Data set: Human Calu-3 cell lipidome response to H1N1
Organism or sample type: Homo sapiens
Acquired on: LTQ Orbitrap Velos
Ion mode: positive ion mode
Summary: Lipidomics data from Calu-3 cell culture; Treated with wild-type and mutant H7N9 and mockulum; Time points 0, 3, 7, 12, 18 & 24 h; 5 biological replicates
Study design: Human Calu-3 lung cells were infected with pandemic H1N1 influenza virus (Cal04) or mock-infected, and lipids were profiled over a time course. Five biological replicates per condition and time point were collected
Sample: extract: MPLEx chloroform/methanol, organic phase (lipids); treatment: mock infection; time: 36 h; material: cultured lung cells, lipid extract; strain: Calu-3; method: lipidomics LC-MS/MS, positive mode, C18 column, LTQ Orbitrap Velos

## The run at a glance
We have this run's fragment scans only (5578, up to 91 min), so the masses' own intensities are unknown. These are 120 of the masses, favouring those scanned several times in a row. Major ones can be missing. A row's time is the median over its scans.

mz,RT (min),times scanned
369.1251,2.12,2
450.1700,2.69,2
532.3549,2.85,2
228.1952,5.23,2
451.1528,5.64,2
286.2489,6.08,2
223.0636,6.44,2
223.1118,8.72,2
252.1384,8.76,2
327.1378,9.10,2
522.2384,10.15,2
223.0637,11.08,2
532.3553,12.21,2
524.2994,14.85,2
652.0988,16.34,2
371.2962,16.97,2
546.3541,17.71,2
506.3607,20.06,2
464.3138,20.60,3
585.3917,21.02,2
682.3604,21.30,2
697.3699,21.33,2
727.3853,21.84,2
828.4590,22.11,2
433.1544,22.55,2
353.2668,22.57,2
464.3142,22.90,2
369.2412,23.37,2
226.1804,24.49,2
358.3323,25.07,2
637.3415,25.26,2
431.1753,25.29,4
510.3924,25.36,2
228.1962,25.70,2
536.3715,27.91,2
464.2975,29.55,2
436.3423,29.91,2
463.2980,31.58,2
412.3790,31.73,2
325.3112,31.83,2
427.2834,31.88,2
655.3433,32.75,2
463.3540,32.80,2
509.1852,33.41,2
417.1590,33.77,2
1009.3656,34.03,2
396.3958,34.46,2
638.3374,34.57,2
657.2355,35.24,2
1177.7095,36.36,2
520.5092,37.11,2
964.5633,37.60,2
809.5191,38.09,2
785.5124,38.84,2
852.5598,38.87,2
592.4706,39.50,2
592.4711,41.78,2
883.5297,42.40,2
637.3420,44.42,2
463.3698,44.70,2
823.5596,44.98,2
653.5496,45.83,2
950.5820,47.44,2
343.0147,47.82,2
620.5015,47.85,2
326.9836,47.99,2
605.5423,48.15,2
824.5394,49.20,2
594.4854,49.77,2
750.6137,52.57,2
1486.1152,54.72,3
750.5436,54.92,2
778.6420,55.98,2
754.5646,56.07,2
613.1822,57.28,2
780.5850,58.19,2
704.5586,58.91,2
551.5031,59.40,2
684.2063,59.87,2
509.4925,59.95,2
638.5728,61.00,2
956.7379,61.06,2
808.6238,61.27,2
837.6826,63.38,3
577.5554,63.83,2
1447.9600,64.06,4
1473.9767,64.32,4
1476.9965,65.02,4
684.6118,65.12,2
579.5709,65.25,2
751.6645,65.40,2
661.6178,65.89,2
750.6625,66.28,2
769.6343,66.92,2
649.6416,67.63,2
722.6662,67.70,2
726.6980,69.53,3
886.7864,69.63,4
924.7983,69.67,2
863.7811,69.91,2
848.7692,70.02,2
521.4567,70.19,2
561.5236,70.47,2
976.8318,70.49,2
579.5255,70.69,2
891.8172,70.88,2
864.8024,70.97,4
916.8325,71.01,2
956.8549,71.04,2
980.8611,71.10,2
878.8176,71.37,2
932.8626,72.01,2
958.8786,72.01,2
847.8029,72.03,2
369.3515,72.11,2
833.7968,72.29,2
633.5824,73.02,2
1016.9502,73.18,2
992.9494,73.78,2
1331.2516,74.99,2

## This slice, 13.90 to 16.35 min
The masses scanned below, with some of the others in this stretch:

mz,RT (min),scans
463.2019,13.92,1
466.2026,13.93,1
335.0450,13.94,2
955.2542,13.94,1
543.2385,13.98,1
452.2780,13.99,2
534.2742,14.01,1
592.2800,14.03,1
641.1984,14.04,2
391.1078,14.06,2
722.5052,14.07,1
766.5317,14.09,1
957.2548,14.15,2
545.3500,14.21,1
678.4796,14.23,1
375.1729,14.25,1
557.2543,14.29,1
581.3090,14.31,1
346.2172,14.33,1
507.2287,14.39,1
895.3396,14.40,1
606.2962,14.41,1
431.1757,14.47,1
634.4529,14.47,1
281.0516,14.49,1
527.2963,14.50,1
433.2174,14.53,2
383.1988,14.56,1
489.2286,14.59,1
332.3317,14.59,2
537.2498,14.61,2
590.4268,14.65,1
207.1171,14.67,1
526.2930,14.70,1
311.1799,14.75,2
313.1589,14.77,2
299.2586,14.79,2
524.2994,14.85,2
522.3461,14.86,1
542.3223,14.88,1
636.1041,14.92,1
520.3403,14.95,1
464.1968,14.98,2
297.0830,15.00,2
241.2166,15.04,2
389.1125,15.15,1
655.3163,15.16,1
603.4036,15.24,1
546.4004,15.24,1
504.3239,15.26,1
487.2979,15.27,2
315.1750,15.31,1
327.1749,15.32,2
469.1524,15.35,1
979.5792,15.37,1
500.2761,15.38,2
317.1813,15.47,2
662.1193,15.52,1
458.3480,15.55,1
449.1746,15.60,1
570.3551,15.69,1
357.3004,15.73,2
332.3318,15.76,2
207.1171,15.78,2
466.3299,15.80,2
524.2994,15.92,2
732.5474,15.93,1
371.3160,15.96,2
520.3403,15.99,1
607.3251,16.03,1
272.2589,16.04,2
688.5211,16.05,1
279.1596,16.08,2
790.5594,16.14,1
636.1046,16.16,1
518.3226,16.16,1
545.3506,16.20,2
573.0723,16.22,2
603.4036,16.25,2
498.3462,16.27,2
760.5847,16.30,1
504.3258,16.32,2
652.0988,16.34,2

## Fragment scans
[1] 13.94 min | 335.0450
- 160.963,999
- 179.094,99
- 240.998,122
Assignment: Likely metal adduct ion. A better scan would help confirm this.

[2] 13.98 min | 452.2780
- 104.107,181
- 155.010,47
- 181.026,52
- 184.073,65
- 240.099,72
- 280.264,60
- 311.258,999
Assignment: Ion formula C21H43NO7P+; adduct and structure open. Likely class: Glycerophospholipids.

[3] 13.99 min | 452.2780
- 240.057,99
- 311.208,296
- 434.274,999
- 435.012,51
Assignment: Ion formula C21H43NO7P+; adduct and structure open. A better scan would help confirm this.

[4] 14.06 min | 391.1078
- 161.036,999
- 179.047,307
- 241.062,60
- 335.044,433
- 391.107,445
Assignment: Likely metal adduct ion.

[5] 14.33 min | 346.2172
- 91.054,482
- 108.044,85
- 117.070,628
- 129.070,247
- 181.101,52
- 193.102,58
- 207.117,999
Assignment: Peaks explained: 207.117 C16H15+, 129.070 C10H9+, 117.070 C9H9+, 91.054 C7H7+. Best ion formula, uncertain: C24H28NO+.

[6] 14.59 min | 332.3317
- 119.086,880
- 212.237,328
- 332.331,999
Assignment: Ion formula C23H42N+; adduct and structure open. Likely class: Benzene and substituted derivatives.

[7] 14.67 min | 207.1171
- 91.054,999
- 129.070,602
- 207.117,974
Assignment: Ion formula C16H15+; adduct and structure open.

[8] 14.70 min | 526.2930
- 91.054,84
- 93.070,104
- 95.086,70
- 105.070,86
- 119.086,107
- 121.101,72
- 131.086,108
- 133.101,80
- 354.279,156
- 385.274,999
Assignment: LPE 22:6, C27H44NO7P, [M+H]+; lysophosphatidylethanolamine by its class-specific fragments.

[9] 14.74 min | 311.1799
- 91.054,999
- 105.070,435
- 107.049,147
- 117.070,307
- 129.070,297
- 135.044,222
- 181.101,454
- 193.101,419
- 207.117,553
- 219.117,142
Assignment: Best ion formula, uncertain: C24H23+.

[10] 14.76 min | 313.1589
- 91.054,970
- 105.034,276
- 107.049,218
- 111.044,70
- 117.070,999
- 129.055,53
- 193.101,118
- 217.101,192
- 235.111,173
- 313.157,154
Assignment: Losses from the precursor: C6H6 to 235.111. C23H21O+; most likely C23H20O as [M+H]+. No structure assigned.

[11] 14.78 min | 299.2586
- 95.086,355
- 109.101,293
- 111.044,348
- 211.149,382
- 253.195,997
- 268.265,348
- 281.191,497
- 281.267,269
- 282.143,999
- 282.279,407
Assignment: Best ion formula, uncertain: C18H35O3+. Another ion of the same compound would help confirm this.

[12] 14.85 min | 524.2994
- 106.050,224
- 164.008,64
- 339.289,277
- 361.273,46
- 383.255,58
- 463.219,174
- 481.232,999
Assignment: Assigned product ions: 383.255 C18H40O6P+, 339.289 C21H39O3+, 106.050 C3H8NO3+. Ion formula C24H47NO9P+; adduct and structure open. Some main peaks are unassigned, so the spectrum may be mixed.

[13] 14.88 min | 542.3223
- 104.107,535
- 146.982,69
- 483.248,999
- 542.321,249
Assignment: C26H50NNaO7P+; most likely C26H50NO7P as [M+Na]+. No structure assigned. Likely class: Glycerophospholipids.

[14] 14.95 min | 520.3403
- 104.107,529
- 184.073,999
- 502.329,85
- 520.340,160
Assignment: Appears at about the same time as scan 13, and together they fit one molecule, C26H50NO7P, as [M+Na]+ there and [M+H]+ here. Level 3: LPC 18:2 | C26H50NO7P | [M+H]+.

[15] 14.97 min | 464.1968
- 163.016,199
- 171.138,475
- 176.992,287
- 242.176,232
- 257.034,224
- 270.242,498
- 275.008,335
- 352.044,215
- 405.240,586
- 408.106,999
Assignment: Unknown.

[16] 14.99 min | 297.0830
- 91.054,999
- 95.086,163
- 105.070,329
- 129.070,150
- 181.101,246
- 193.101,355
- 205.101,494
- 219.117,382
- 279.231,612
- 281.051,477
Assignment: Fragments with one fitting formula: 105.070 C8H9+, 95.086 C7H11+, 91.054 C7H7+. Possible markers: 91.054 (benzyl or tropylium).

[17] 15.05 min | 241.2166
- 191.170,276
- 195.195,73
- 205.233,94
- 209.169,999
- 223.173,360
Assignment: Ion formula C15H29O2+; adduct and structure open. A better scan would help confirm this. Some main peaks are unassigned, so the spectrum may be mixed.

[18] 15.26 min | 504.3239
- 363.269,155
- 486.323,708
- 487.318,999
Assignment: Best ion formula, uncertain: C29H47NO4P+. A better scan would help confirm this.

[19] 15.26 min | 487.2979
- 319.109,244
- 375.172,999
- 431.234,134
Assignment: C29H44O4P+; most likely C29H43O4P as [M+H]+. No structure assigned. Likely class: Organic phosphoric acids and derivatives.
Possible structures for C29H43O4P [M+H]+ (probability):
CC(C)(C)c1cc2c(c(C(C)(C)C)c1)OP(=O)(O)Oc1c(cc(C(C)(C)C)cc1C(C)(C)C)C2 (0.48)
CC(C)(C)c1ccc2c(C(C)(C)C)c1Cc1c(C(C)(C)C)ccc(c1C(C)(C)C)OP(=O)(O)O2 (0.04)
COP1(=O)Oc2c(cc(C(C)(C)C)cc2C(C)(C)C)-c2cc(C(C)(C)C)cc(C(C)(C)C)c2O1 (0.04)
CC(C)(C)c1cc2c(c(C(C)(C)C)c1)Cc1c(cc(C(C)(C)C)cc1C(C)(C)C)OP(=O)(O)O2 (0.04)
other (0.40)

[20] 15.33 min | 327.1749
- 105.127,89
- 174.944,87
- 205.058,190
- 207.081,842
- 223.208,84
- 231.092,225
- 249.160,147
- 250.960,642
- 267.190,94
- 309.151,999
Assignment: Ion formula C24H23O+; adduct and structure open. A better scan would help confirm this. Some main peaks are unassigned, so the spectrum may be mixed.

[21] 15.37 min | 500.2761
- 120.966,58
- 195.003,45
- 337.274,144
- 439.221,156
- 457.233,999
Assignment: [M+Na]+ of LPE 18:2, C23H44NO7P.

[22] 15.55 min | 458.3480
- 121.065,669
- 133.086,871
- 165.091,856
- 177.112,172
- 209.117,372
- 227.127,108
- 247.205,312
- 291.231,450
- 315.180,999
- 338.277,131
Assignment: Assigned product ions: 315.180 C16H27O6+, 247.205 C17H27O+, 227.127 C12H19O4+, 209.117 C12H17O3+, 165.091 C10H13O2+, 121.065 C8H9O+. C25H48NO6+; most likely C25H44O6 as [M+NH4]+. No structure assigned. Likely class: Benzene and substituted derivatives.
Possible structures for C25H44O6 [M+NH4]+ (probability):
CCCCCCC(C)(C)c1ccc(OCCOCCOCCOCCOCCO)cc1 (0.43)
CCCCCCCCCc1ccc(OCCOCCOCCOCCOCCO)cc1 (0.11)
CCCCCC(C)(CC)c1ccc(OCCOCCOCCOCCOCCO)cc1 (0.04)
CCC(C)CCC(CC)c1ccc(OCCOCCOCCOCCOCCO)cc1 (0.04)
other (0.38)

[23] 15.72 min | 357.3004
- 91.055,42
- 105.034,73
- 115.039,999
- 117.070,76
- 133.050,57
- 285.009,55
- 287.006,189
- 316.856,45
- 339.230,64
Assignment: C21H41O4+; most likely C21H40O4 as [M+H]+. No structure assigned. Likely class: Fatty Acyls.

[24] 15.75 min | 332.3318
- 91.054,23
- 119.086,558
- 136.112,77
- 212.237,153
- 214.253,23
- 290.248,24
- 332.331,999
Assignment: Ion formula C23H42N+; adduct and structure open. Likely class: Benzene and substituted derivatives.

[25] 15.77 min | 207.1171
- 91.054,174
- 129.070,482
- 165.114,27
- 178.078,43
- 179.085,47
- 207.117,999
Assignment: Fragments: 129.070 C10H9+, 91.054 C7H7+. Ion formula C16H15+; adduct and structure open.

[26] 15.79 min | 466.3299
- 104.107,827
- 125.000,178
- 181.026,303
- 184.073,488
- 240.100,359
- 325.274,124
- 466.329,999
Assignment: Fragments: 184.073 C5H15NO4P+, 104.107 C5H14NO+. C23H49NO6P+; most likely C23H48NO6P as [M+H]+. No structure assigned. Likely class: Glycerophospholipids.

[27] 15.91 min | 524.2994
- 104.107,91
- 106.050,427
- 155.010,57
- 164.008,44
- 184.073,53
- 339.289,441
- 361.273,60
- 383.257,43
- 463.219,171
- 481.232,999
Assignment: Ion formula C24H47NO9P+; adduct and structure open. Some main peaks are unassigned, so the spectrum may be mixed.

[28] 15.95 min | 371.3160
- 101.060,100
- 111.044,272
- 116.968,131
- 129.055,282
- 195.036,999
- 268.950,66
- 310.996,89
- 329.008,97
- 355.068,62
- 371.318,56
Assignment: Ion formula C22H43O4+; adduct and structure open. Some main peaks are unassigned, so the spectrum may be mixed.

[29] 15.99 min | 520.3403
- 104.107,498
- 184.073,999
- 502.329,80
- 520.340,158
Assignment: lysophosphatidylcholine; LPC 18:2; C26H50NO7P; [M+H]+.

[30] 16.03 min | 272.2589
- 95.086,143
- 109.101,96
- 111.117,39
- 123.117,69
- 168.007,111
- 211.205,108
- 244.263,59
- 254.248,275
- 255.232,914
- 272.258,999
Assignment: Assigned ions: 255.232 C16H31O2+, 254.248 C16H32NO+, 211.205 C14H27O+, 95.086 C7H11+. Formula C16H33NO2, ion [M+H]+. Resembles Myristoyl Ethanolamide (C(CCCCC)CCCCCCCC(=O)NCCO) but not peak for peak; possibly an isomer. In shorthand, NAE 14:0. The spectrum does not place double bonds or branches. Class: Organonitrogen compounds.

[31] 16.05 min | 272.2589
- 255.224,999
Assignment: Ion formula C16H34NO2+; adduct and structure open. Some main peaks are unassigned, so the spectrum may be mixed.

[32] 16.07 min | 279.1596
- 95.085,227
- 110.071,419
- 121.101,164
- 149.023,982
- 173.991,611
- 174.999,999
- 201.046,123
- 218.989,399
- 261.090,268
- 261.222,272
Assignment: Best ion formula, uncertain: C16H23O4+.

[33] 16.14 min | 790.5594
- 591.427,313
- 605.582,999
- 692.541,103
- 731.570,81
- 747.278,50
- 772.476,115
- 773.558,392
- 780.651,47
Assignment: Best ion formula, uncertain: C42H81NO10P+. Likely class: Glycerophospholipids.

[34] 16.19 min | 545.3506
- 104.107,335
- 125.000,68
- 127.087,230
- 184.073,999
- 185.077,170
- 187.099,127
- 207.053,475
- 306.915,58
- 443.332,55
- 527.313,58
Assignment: Best ion formula, uncertain: C31H50N2O4P+. Another ion of the same compound would help confirm this.

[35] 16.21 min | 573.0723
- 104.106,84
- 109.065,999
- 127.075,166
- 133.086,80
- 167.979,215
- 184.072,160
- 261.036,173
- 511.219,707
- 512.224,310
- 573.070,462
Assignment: Fragments with one fitting formula: 109.065 C7H9O+, 104.106 C5H14NO+.

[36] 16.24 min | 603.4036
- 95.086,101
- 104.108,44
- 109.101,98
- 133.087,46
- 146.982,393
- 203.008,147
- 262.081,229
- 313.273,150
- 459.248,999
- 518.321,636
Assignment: Fragments with one fitting formula: 109.101 C8H13+, 95.086 C7H11+.

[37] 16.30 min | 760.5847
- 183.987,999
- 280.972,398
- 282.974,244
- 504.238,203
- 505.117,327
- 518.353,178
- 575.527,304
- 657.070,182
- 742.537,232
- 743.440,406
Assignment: Best ion formula, uncertain: C42H83NO8P+. Some main peaks are unassigned, so the spectrum may be mixed.

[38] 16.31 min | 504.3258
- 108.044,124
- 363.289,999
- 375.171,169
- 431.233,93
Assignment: Best ion formula, uncertain: C29H47NO4P+. A better scan would help confirm this.

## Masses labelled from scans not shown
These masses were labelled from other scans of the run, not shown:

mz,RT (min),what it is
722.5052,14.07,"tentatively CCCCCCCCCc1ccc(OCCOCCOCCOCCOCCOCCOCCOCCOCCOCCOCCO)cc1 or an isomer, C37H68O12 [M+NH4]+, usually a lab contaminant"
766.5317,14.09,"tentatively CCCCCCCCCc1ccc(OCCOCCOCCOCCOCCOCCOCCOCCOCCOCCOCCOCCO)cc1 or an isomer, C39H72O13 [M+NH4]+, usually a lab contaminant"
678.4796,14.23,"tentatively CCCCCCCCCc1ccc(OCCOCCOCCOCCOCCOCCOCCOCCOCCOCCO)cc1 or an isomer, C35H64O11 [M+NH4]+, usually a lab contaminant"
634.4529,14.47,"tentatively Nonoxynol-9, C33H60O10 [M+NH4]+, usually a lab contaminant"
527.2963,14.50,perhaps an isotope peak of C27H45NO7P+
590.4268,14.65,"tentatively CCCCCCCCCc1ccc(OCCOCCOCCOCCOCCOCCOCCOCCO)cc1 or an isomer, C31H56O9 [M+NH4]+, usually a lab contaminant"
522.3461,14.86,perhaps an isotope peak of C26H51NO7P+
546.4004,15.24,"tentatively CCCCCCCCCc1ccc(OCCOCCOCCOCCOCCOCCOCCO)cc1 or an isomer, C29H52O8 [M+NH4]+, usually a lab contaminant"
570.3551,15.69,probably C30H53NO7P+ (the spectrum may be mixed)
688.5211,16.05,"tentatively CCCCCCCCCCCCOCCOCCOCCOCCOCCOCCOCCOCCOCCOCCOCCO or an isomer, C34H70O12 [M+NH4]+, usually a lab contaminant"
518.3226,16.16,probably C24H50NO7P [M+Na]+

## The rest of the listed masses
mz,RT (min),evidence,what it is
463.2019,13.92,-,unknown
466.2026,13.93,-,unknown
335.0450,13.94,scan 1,probably a metal adduct ion
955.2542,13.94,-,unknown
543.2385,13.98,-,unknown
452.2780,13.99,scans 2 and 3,C21H43NO7P+
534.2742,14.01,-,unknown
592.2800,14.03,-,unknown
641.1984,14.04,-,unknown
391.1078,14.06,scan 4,probably a metal adduct ion
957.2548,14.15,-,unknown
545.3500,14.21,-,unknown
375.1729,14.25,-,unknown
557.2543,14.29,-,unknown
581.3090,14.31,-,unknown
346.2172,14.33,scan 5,tentatively C24H28NO+
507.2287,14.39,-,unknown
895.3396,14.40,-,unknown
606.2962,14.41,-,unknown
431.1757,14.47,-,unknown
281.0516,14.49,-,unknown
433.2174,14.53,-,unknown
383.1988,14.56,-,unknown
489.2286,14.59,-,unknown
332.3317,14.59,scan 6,C23H42N+
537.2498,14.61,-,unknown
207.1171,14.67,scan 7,C16H15+
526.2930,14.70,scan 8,"LPE 22:6, C27H44NO7P [M+H]+"
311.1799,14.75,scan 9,tentatively C24H23+
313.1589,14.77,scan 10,probably C23H20O [M+H]+
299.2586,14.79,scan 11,tentatively C18H35O3+
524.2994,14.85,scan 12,probably C24H47NO9P+ (the spectrum may be mixed)
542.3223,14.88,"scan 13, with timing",probably [M+Na]+ of the molecule that gives 520.3403 (LPC 18:2)
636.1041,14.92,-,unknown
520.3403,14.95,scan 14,"LPC 18:2, C26H50NO7P [M+H]+"
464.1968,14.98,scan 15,unknown
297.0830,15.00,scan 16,unknown
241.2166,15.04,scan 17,probably C15H29O2+ (the spectrum may be mixed)
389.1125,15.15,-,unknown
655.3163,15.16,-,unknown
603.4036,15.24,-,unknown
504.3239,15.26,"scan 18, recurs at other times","tentatively C29H47NO4P+ (perhaps background, or a peak's tail)"
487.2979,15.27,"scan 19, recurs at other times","probably C29H43O4P [M+H]+ (perhaps background, or a peak's tail)"
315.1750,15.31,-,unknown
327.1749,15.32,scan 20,probably C24H23O+ (the spectrum may be mixed)
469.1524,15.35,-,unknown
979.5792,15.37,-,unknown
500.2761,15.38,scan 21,"LPE 18:2, C23H44NO7P [M+Na]+"
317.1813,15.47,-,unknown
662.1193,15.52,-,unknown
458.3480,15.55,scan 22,probably C25H44O6 [M+NH4]+
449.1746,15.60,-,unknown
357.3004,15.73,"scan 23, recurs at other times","probably C21H40O4 [M+H]+ (perhaps background, or a peak's tail)"
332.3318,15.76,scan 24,C23H42N+
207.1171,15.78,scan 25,C16H15+
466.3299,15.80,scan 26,probably C23H48NO6P [M+H]+
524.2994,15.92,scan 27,probably C24H47NO9P+ (the spectrum may be mixed)
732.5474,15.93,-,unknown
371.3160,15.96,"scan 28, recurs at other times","probably C22H43O4+ (the spectrum may be mixed) (perhaps background, or a peak's tail)"
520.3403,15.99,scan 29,"LPC 18:2, C26H50NO7P [M+H]+"
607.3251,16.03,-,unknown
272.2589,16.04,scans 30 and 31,"tentatively Myristoyl Ethanolamide or an isomer, C16H33NO2 [M+H]+"
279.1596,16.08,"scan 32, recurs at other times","tentatively C16H23O4+ (perhaps background, or a peak's tail)"
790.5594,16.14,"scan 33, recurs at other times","tentatively C42H81NO10P+ (perhaps background, or a peak's tail)"
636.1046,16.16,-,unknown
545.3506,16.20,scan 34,tentatively C31H50N2O4P+
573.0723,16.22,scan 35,unknown
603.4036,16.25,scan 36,unknown
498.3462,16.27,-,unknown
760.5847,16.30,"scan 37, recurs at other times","tentatively C42H83NO8P+ (the spectrum may be mixed) (perhaps background, or a peak's tail)"
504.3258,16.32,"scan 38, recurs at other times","tentatively C29H47NO4P+ (perhaps background, or a peak's tail)"
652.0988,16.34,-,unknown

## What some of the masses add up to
- At 14.95 min, 2 masses probably come from one molecule, LPC 18:2 (C26H50NO7P): 520.3403 [M+H]+ and 542.3223 [M+Na]+.